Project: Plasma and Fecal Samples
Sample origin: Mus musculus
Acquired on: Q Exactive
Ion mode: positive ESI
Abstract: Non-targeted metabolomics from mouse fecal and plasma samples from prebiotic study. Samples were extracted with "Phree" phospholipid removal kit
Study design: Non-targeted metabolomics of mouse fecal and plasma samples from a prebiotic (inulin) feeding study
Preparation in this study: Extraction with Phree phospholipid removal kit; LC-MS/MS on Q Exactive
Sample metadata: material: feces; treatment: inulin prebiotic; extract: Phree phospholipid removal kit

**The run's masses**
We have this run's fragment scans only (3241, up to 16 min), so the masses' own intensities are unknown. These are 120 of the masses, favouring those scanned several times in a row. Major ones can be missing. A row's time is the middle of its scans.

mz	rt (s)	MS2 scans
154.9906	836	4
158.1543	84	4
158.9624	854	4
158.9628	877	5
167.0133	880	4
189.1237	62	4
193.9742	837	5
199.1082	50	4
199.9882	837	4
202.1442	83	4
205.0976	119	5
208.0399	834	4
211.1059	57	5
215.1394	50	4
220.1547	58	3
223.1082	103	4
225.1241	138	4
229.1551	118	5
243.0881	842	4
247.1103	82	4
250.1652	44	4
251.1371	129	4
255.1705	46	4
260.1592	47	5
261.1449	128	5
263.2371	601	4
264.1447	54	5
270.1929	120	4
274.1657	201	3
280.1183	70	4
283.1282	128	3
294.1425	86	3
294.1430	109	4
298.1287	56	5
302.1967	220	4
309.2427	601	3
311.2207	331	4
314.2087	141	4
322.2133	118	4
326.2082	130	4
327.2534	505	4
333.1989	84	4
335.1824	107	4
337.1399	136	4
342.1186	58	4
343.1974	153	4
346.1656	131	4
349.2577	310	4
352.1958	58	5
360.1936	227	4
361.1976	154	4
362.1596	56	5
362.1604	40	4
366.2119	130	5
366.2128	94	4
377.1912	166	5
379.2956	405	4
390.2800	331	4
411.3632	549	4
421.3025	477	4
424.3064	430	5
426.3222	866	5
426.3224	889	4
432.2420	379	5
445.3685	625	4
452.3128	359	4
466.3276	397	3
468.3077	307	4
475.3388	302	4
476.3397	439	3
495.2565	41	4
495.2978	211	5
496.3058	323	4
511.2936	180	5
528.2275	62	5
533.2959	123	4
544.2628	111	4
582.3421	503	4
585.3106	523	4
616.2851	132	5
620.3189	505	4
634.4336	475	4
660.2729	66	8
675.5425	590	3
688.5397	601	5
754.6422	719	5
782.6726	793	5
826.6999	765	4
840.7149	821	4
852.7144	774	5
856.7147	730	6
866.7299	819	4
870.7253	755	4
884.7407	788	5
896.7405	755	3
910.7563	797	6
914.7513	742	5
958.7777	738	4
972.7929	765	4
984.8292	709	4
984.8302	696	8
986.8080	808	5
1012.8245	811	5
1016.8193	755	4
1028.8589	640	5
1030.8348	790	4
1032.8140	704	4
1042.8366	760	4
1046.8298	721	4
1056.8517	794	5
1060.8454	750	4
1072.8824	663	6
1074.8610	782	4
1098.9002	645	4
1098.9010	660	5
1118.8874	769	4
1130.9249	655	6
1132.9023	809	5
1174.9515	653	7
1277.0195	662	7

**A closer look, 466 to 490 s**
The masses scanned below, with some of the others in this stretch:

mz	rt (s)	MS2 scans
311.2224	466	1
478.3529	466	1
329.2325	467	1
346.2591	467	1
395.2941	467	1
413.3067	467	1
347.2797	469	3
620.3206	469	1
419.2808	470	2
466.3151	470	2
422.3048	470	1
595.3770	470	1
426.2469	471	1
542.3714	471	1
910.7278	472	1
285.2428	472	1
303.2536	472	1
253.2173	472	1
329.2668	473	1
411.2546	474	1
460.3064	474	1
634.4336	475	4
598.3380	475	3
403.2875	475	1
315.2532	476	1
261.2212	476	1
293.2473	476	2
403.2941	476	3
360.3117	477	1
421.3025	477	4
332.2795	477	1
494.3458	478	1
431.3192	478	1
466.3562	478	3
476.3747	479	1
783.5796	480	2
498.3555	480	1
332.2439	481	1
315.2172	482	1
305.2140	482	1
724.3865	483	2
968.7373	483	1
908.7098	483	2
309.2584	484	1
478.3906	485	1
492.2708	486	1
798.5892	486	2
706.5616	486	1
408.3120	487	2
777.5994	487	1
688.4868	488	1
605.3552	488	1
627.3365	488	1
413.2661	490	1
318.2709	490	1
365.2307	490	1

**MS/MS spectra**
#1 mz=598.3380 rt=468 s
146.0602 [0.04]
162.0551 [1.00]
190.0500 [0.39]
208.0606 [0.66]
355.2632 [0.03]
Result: Ranked ion formulas (unconfirmed): C34H48NO8+ 0.82; C27H53NO11P+ 0.10. If C34H48NO8+: fragment formulas: 208.0606 C10H10NO4+, 190.0500 C10H8NO3+, 162.0551 C9H8NO2+, 146.0602 C9H8NO+. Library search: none.

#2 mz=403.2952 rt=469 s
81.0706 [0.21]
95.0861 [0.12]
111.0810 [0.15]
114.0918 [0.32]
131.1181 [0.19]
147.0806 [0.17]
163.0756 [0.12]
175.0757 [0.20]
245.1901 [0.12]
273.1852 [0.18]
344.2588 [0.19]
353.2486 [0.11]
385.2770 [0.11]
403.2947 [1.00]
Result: Best ion formula, uncertain: C24H39N2O3+. Another ion of the same compound would help confirm this. (p = 0.71).
Peak assignments: 403.2947: C24H39N2O3+ (precursor); 344.2588: C22H34NO2+; 273.1852: C18H25O2+; 245.1901: C17H25O+; 175.0757: C11H11O2+; 163.0756: C10H11O2+; 147.0806: C10H11O+; 131.1181: C6H15N2O+; 114.0918: C6H12NO+; 111.0810: C7H11O+; 95.0861: C7H11+; 81.0706: C6H9+

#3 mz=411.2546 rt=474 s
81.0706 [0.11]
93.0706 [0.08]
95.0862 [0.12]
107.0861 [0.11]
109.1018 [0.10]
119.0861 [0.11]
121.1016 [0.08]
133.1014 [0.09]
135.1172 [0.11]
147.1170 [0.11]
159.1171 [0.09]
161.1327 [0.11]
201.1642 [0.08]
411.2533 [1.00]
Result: Fragments with one fitting formula: 161.1327 C12H17+, 159.1171 C12H15+, 147.1170 C11H15+, 135.1172 C10H15+, 133.1014 C10H13+, 121.1016 C9H13+, 119.0861 C9H11+, 109.1018 C8H13+, 107.0861 C8H11+, 95.0862 C7H11+, 93.0706 C7H9+, 81.0706 C6H9+. Ranked ion formulas (unconfirmed): C26H35O4+ 0.42. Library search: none.

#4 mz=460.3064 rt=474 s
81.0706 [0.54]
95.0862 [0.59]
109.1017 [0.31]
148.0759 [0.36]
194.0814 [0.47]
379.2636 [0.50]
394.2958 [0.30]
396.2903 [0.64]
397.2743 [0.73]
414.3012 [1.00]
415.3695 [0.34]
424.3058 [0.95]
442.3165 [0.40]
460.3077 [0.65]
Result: Precursor ion composition C27H42NO5+; no structure assigned.
Peak assignments: 460.3077: C27H42NO5+ (precursor); 414.3012: C26H40NO3+; 397.2743: C26H37O3+; 396.2903: C26H38NO2+; 394.2958: C23H40NO4+; 379.2636: C26H35O2+; 194.0814: C10H12NO3+; 148.0759: C9H10NO+; 109.1017: C8H13+; 95.0862: C7H11+; 81.0706: C6H9+

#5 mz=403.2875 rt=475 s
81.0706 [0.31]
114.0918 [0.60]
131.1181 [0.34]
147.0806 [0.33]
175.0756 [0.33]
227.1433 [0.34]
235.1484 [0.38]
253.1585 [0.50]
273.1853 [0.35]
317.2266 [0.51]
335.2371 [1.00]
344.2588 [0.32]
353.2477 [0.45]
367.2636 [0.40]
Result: Fragments with one fitting formula: 131.1181 C6H15N2O+, 114.0918 C6H12NO+, 81.0706 C6H9+. No confident formula. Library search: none.

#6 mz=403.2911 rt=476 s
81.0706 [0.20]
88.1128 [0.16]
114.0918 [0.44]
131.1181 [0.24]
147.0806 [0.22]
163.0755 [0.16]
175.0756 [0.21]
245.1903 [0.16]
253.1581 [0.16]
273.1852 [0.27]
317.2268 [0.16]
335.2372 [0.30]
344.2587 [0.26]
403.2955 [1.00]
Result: Fragments with one fitting formula: 131.1181 C6H15N2O+, 114.0918 C6H12NO+, 88.1128 C5H14N+, 81.0706 C6H9+. No confident formula. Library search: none.

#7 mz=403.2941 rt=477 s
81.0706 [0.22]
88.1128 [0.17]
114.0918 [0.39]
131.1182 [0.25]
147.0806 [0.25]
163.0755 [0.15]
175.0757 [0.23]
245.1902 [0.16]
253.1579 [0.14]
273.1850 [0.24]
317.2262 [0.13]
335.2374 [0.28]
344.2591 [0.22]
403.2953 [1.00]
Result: Best ion formula, uncertain: C24H39N2O3+. Another ion of the same compound would help confirm this. (p = 0.69).
Peak assignments: 403.2953: C24H39N2O3+ (precursor); 344.2591: C22H34NO2+; 273.1850: C18H25O2+; 245.1902: C17H25O+; 175.0757: C11H11O2+; 163.0755: C10H11O2+; 147.0806: C10H11O+; 131.1182: C6H15N2O+; 114.0918: C6H12NO+; 88.1128: C5H14N+; 81.0706: C6H9+

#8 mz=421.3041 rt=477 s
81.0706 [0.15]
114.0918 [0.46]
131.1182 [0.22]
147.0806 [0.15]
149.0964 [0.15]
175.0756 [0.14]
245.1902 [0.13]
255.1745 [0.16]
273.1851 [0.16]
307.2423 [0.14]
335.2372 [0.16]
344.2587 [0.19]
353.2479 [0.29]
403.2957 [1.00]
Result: C24H41N2O4+; most likely C24H40N2O4 as [M+H]+. No structure assigned. (p = 0.78).
Peak assignments: 403.2957: C24H39N2O3+; 344.2587: C22H34NO2+; 307.2423: C23H31+; 273.1851: C18H25O2+; 245.1902: C17H25O+; 175.0756: C11H11O2+; 149.0964: C10H13O+; 147.0806: C10H11O+; 131.1182: C6H15N2O+; 114.0918: C6H12NO+; 81.0706: C6H9+

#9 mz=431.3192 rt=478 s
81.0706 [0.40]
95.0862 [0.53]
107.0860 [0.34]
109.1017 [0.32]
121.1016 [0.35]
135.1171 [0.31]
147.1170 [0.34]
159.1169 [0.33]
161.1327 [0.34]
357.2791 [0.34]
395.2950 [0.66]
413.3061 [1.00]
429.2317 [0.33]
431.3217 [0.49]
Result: Fragments with one fitting formula: 161.1327 C12H17+, 159.1169 C12H15+, 147.1170 C11H15+, 135.1171 C10H15+, 121.1016 C9H13+, 109.1017 C8H13+, 107.0860 C8H11+, 95.0862 C7H11+, 81.0706 C6H9+. No confident formula. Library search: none.

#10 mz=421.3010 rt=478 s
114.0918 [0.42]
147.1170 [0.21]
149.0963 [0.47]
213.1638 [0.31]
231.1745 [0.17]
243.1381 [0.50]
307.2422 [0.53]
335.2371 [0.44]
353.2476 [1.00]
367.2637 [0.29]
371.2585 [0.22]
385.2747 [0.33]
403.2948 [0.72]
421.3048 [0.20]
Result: Fragments with one fitting formula: 147.1170 C11H15+, 114.0918 C6H12NO+. No confident formula. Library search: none.

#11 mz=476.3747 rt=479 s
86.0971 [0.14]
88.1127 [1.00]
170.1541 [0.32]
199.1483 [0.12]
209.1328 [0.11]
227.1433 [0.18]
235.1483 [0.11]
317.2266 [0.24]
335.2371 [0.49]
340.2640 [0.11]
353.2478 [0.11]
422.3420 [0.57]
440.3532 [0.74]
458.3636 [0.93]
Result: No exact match. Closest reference: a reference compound, CC(CCC(=O)OCC(C)(C)N)C1CCC2C3C(=O)CC4CC(O)CCC4(C)C3CC(O)C12C ([M+H]+ 478.3527), shifted by -1.9793 (+CH2 -O). That gives C29H49NO4 ([M+H]+). The scaffold is a hypothesis.
Peak assignments: 458.3636: C29H48NO3+; 440.3532: C29H46NO2+; 422.3420: C29H44NO+; 235.1483: C18H19+; 227.1433: C16H19O+; 209.1328: C16H17+; 199.1483: C15H19+; 170.1541: C10H20NO+; 88.1127: C5H14N+

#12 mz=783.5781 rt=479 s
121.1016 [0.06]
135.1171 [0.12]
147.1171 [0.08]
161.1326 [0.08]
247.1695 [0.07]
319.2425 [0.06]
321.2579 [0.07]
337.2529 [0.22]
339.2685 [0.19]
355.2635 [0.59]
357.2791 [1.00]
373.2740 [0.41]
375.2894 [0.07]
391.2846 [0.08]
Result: Tentatively CC(CCC(=O)O)C1CCC2C3C(O)CC4CC(OC(=O)CCC(C)C5CCC6C7C(O)CC8CC(O)CCC8(C)C7CC(O)C56C)CCC4(C)C3CCC12C or a related isomer (C48H78O8, [M+H]+). (p = 0.51).
Peak assignments: 391.2846: C24H39O4+; 375.2894: C24H39O3+; 373.2740: C24H37O3+; 357.2791: C24H37O2+; 355.2635: C24H35O2+; 339.2685: C24H35O+; 337.2529: C24H33O+; 321.2579: C24H33+; 319.2425: C24H31+; 247.1695: C16H23O2+; 161.1326: C12H17+; 147.1171: C11H15+; 135.1171: C10H15+; 121.1016: C9H13+
Chance of each structure for C48H78O8 [M+H]+: 0.20 CC(CCC(=O)O)C1CCC2C3C(O)CC4CC(OC(=O)CCC(C)C5CCC6C7C(O)CC8CC(O)CCC8(C)C7CC(O)C56C)CCC4(C)C3CCC12C; 0.10 CC(CCC(=O)OC1CCC2(C)C(C1)CC(O)C1C2CC(O)C2(C)C(C(C)CCC(=O)O)CCC12)C1CCC2C3CCC4CC(O)CCC4(C)C3CC(O)C12C; 0.07 CC(CCC(=O)OC1CCC2(C)C(C1)CC(O)C1C2CC(O)C2(C)C(C(C)CCC(=O)O)CCC12)C1CCC2C3C(O)CC4CC(O)CCC4(C)C3CCC12C; 0.63 other

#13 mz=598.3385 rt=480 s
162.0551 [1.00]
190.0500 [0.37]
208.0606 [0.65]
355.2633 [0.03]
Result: Ranked ion formulas (unconfirmed): C34H48NO8+ 0.77. If C34H48NO8+: peaks explained: 208.0606 C10H10NO4+, 190.0500 C10H8NO3+, 162.0551 C9H8NO2+. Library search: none.

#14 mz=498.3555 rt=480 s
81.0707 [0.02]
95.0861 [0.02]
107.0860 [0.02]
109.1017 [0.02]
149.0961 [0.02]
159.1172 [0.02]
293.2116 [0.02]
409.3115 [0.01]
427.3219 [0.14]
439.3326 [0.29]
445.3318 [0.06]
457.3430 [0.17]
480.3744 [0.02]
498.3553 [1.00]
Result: Comes out with scan 11, and the two masses fit one molecule, C29H49NO4, as [M+H]+ there and [M+Na]+ here. From this scan alone: Fragments with one fitting formula: 159.1172 C12H15+, 109.1017 C8H13+, 107.0860 C8H11+, 95.0861 C7H11+, 81.0707 C6H9+. No confident formula. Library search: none.

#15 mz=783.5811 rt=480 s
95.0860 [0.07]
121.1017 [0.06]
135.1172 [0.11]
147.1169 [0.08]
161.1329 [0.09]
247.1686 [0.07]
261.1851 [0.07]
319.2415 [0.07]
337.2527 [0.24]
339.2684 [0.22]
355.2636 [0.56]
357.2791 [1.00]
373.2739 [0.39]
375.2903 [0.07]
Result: Best ion formula, uncertain: C48H79O8+. (p = 0.58).
Peak assignments: 375.2903: C24H39O3+; 373.2739: C24H37O3+; 357.2791: C24H37O2+; 355.2636: C24H35O2+; 339.2684: C24H35O+; 337.2527: C24H33O+; 319.2415: C24H31+; 261.1851: C17H25O2+; 247.1686: C16H23O2+; 161.1329: C12H17+; 147.1169: C11H15+; 135.1172: C10H15+; 121.1017: C9H13+; 95.0860: C7H11+
Chance of each structure for C48H78O8 [M+H]+: 0.08 CC(CCC(=O)O)C1CCC2C3C(O)CC4CC(OC(=O)CCC(C)C5CCC6C7C(O)CC8CC(O)CCC8(C)C7CC(O)C56C)CCC4(C)C3CCC12C; 0.03 CC(CCC(=O)OC1CCC2(C)C(C1)CC(O)C1C2CC(O)C2(C)C(C(C)CCC(=O)O)CCC12)C1CCC2C3CCC4CC(O)CCC4(C)C3CC(O)C12C; 0.89 other

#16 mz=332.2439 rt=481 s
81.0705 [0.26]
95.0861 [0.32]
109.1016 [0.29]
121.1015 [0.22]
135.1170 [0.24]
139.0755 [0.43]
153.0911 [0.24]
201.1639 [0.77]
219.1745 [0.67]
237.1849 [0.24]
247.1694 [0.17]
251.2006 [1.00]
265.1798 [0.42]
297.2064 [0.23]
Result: Ion formula C17H34NO5+; adduct and structure open. (p = 1.00).
Peak assignments: 297.2064: C17H29O4+; 265.1798: C16H25O3+; 251.2006: C16H27O2+; 247.1694: C16H23O2+; 237.1849: C15H25O2+; 219.1745: C15H23O+; 201.1639: C15H21+; 153.0911: C9H13O2+; 139.0755: C8H11O2+; 135.1170: C10H15+; 121.1015: C9H13+; 109.1016: C8H13+; 95.0861: C7H11+; 81.0705: C6H9+

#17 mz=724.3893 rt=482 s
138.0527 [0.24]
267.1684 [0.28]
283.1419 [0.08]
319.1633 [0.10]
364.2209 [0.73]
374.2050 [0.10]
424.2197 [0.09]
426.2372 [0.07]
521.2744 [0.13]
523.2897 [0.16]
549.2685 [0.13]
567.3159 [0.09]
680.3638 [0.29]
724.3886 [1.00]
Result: Best ion formula, uncertain: C36H55N5NaO9+. Another ion of the same compound would help confirm this. (p = 0.72).
Peak assignments: 724.3886: C36H55N5NaO9+ (precursor); 567.3159: C29H44N4NaO6+; 549.2685: C28H38N4NaO6+; 267.1684: C12H24N2NaO3+; 138.0527: C5H9NNaO2+

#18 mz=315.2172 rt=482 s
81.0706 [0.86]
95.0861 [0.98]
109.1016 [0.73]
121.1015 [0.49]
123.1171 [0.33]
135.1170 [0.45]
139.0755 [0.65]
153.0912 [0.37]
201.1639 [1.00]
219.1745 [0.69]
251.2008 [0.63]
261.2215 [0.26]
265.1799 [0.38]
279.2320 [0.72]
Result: C17H31O5+; most likely C17H30O5 as [M+H]+. No structure assigned. (p = 0.97).
Peak assignments: 265.1799: C16H25O3+; 251.2008: C16H27O2+; 219.1745: C15H23O+; 201.1639: C15H21+; 153.0912: C9H13O2+; 139.0755: C8H11O2+; 135.1170: C10H15+; 123.1171: C9H15+; 121.1015: C9H13+; 109.1016: C8H13+; 95.0861: C7H11+; 81.0706: C6H9+

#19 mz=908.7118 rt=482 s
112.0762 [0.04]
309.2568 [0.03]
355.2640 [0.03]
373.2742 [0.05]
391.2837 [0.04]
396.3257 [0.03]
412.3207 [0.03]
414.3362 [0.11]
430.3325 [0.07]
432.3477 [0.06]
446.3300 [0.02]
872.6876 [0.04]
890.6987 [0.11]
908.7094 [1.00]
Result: Fragments with one fitting formula: 112.0762 C6H10NO+. No confident formula. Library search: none.

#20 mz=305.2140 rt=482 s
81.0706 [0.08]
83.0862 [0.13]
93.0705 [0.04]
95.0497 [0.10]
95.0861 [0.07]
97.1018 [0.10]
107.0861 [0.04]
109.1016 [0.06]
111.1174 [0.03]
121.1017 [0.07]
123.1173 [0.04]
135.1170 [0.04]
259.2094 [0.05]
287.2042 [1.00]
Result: C16H33O3S+; most likely C16H32O3S as [M+H]+. No structure assigned. (p = 0.93).
Peak assignments: 287.2042: C16H31O2S+; 259.2094: C15H31OS+; 123.1173: C9H15+; 121.1017: C9H13+; 109.1016: C8H13+; 107.0861: C8H11+; 97.1018: C7H13+; 95.0861: C7H11+; 95.0497: C6H7O+; 93.0705: C7H9+; 83.0862: C6H11+; 81.0706: C6H9+

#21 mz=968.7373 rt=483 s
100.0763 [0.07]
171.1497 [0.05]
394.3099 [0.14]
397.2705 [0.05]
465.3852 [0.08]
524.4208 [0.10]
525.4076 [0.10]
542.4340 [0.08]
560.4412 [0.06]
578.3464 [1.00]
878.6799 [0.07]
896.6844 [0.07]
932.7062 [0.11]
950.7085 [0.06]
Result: Fragments with one fitting formula: 171.1497 C9H19N2O+, 100.0763 C5H10NO+. No confident formula. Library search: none.

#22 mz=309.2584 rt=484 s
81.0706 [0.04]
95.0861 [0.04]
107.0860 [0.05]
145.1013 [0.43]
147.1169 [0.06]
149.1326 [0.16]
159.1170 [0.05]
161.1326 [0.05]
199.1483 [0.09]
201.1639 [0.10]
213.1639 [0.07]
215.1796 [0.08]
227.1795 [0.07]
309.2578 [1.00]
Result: Ion formula C23H33+; adduct and structure open. May be an in-source fragment. (p = 0.97).
Peak assignments: 309.2578: C23H33+ (precursor); 227.1795: C17H23+; 215.1796: C16H23+; 213.1639: C16H21+; 201.1639: C15H21+; 199.1483: C15H19+; 161.1326: C12H17+; 159.1170: C12H15+; 149.1326: C11H17+; 147.1169: C11H15+; 145.1013: C11H13+; 107.0860: C8H11+; 95.0861: C7H11+; 81.0706: C6H9+

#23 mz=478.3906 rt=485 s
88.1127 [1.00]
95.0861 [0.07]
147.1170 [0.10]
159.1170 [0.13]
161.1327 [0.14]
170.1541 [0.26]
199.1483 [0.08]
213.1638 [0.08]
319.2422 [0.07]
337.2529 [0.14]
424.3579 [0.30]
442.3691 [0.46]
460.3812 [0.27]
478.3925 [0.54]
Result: Ion formula C29H52NO4+; adduct and structure open. (p = 0.99). Likely class: Steroids and steroid derivatives.
Peak assignments: 478.3925: C29H52NO4+ (precursor); 460.3812: C29H50NO3+; 442.3691: C29H48NO2+; 424.3579: C29H46NO+; 213.1638: C16H21+; 199.1483: C15H19+; 170.1541: C10H20NO+; 161.1327: C12H17+; 159.1170: C12H15+; 147.1170: C11H15+; 95.0861: C7H11+; 88.1127: C5H14N+

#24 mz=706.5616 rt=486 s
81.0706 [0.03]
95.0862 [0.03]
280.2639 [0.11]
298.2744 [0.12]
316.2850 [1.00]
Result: Ranked ion formulas (unconfirmed): C42H76NO7+ 0.89. If right, neutral C42H75NO7, [M+H]+. If C42H76NO7+: peaks explained: 316.2850 C18H38NO3+, 298.2744 C18H36NO2+, 280.2639 C18H34NO+. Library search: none.

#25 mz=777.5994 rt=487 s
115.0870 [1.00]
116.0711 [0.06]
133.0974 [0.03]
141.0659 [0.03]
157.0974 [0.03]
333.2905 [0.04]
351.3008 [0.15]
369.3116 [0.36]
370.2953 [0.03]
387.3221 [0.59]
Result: Fragments with one fitting formula: 116.0711 C5H10NO2+, 115.0870 C5H11N2O+. No confident formula. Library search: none.

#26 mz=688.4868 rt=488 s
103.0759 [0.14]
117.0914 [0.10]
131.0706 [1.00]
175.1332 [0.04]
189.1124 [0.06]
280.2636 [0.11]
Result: C33H70NO13+; most likely C33H66O13 as [M+NH4]+. No structure assigned. (p = 0.98).
Peak assignments: 280.2636: C18H34NO+; 189.1124: C9H17O4+; 175.1332: C9H19O3+; 131.0706: C6H11O3+; 117.0914: C6H13O2+; 103.0759: C5H11O2+
Chance of each structure for C33H66O13 [M+NH4]+: 0.12 CC(O)COC(C)COC(C)COC(C)COC(C)COC(C)COC(C)COC(C)COC(C)COC(C)COC(C)C(=O)O (in silico); 0.06 CC(O)COC(C)COC(C)COC(C)COC(C)COC(C)COC(C)COC(C)COC(C)COC(C)COCCC(=O)O; 0.82 other

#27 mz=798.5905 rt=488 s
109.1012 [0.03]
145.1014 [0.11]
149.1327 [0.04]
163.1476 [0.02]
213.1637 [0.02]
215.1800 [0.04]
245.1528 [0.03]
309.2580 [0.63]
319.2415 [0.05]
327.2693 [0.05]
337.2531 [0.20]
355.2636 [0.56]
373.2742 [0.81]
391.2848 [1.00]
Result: [2M+NH4]+ of C24H38O4; probably 12-Ketolithocholic acid, CC(CCC(=O)O)C1CCC2C3CCC4CC(O)CCC4(C)C3CC(=O)C12C or a near isomer. (p = 0.75). Likely class: Steroids and steroid derivatives. Another ion of the same compound would help confirm this.
Peak assignments: 391.2848: C24H39O4+; 373.2742: C24H37O3+; 355.2636: C24H35O2+; 337.2531: C24H33O+; 327.2693: C23H35O+; 319.2415: C24H31+; 309.2580: C23H33+; 145.1014: C11H13+

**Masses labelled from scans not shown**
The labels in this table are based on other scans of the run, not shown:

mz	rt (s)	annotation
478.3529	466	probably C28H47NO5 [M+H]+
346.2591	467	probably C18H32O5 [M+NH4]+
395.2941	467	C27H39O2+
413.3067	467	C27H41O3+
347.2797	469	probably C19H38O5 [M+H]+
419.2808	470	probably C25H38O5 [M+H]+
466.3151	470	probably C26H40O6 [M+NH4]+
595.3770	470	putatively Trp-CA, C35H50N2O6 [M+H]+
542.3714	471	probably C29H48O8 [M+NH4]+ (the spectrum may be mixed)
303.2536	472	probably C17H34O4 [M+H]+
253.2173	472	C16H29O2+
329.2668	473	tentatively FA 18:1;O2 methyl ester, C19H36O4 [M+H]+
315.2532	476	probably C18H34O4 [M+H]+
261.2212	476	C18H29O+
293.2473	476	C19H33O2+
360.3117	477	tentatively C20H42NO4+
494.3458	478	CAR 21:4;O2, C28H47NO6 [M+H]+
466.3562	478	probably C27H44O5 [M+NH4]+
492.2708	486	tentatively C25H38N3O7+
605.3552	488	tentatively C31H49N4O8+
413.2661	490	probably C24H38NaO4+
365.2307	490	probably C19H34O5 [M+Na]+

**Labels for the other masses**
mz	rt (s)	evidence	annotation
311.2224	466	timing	probably [M+H-H2O]+ of the molecule that gives 346.2591 (C18H32O5)
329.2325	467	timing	probably [M+H]+ of the molecule that gives 346.2591 (C18H32O5)
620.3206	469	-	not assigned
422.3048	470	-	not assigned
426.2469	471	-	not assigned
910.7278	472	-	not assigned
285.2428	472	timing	probably [M+H-H2O]+ of the molecule that gives 303.2536 (C17H34O4)
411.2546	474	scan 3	not assigned
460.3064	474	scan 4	C27H42NO5+
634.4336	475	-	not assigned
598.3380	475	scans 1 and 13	not assigned
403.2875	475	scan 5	not assigned
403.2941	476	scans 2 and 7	tentatively C24H39N2O3+
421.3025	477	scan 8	probably C24H40N2O4 [M+H]+
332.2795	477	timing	probably [M+NH4]+ of the molecule that gives 315.2532 (C18H34O4)
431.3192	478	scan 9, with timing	probably [M+H-H2O]+ of the molecule that gives 466.3562 (C27H44O5)
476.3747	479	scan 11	probably C29H49NO4 [M+H]+
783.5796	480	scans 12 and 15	tentatively CC(CCC(=O)O)C1CCC2C3C(O)CC4CC(OC(=O)CCC(C)C5CCC6C7C(O)CC8CC(O)CCC8(C)C7CC(O)C56C)CCC4(C)C3CCC12C or an isomer, C48H78O8 [M+H]+
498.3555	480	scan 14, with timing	probably [M+Na]+ of the molecule that gives 476.3747 (C29H49NO4)
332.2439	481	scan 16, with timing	probably [M+NH4]+ of the molecule that gives 315.2172 (C17H30O5)
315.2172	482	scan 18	probably C17H30O5 [M+H]+
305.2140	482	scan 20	probably C16H32O3S [M+H]+
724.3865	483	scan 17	tentatively C36H55N5NaO9+
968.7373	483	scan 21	not assigned
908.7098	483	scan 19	not assigned
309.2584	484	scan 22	probably C23H33+
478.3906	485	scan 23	C29H52NO4+
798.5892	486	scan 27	likely 12-Ketolithocholic acid or an isomer, C24H38O4 [2M+NH4]+
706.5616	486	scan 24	not assigned
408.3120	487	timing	probably [M+NH4]+ of the molecule that gives 798.5892 (likely 12-Ketolithocholic acid or an isomer)
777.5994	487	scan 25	not assigned
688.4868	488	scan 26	probably C33H66O13 [M+NH4]+
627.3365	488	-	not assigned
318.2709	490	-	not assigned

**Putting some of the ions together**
- At 467 s, 3 masses probably come from one molecule, C18H32O5: 346.2591 [M+NH4]+, 329.2325 [M+H]+ and 311.2224 [M+H-H2O]+.
- At 472 s, 2 masses probably come from one molecule, C17H34O4: 303.2536 [M+H]+ and 285.2428 [M+H-H2O]+.
- At 476 s, 2 masses probably come from one molecule, C18H34O4: 315.2532 [M+H]+ and 332.2795 [M+NH4]+.
- At 478 s, 2 masses probably come from one molecule, C27H44O5: 466.3562 [M+NH4]+ and 431.3192 [M+H-H2O]+.
- At 479 s, 2 masses probably come from one molecule, C29H49NO4: 476.3747 [M+H]+ and 498.3555 [M+Na]+.
- At 482 s, 2 masses probably come from one molecule, C17H30O5: 315.2172 [M+H]+ and 332.2439 [M+NH4]+.
- At 486 s, 2 masses probably come from one molecule, likely 12-Ketolithocholic acid or an isomer (C24H38O4): 798.5892 [2M+NH4]+ and 408.3120 [M+NH4]+.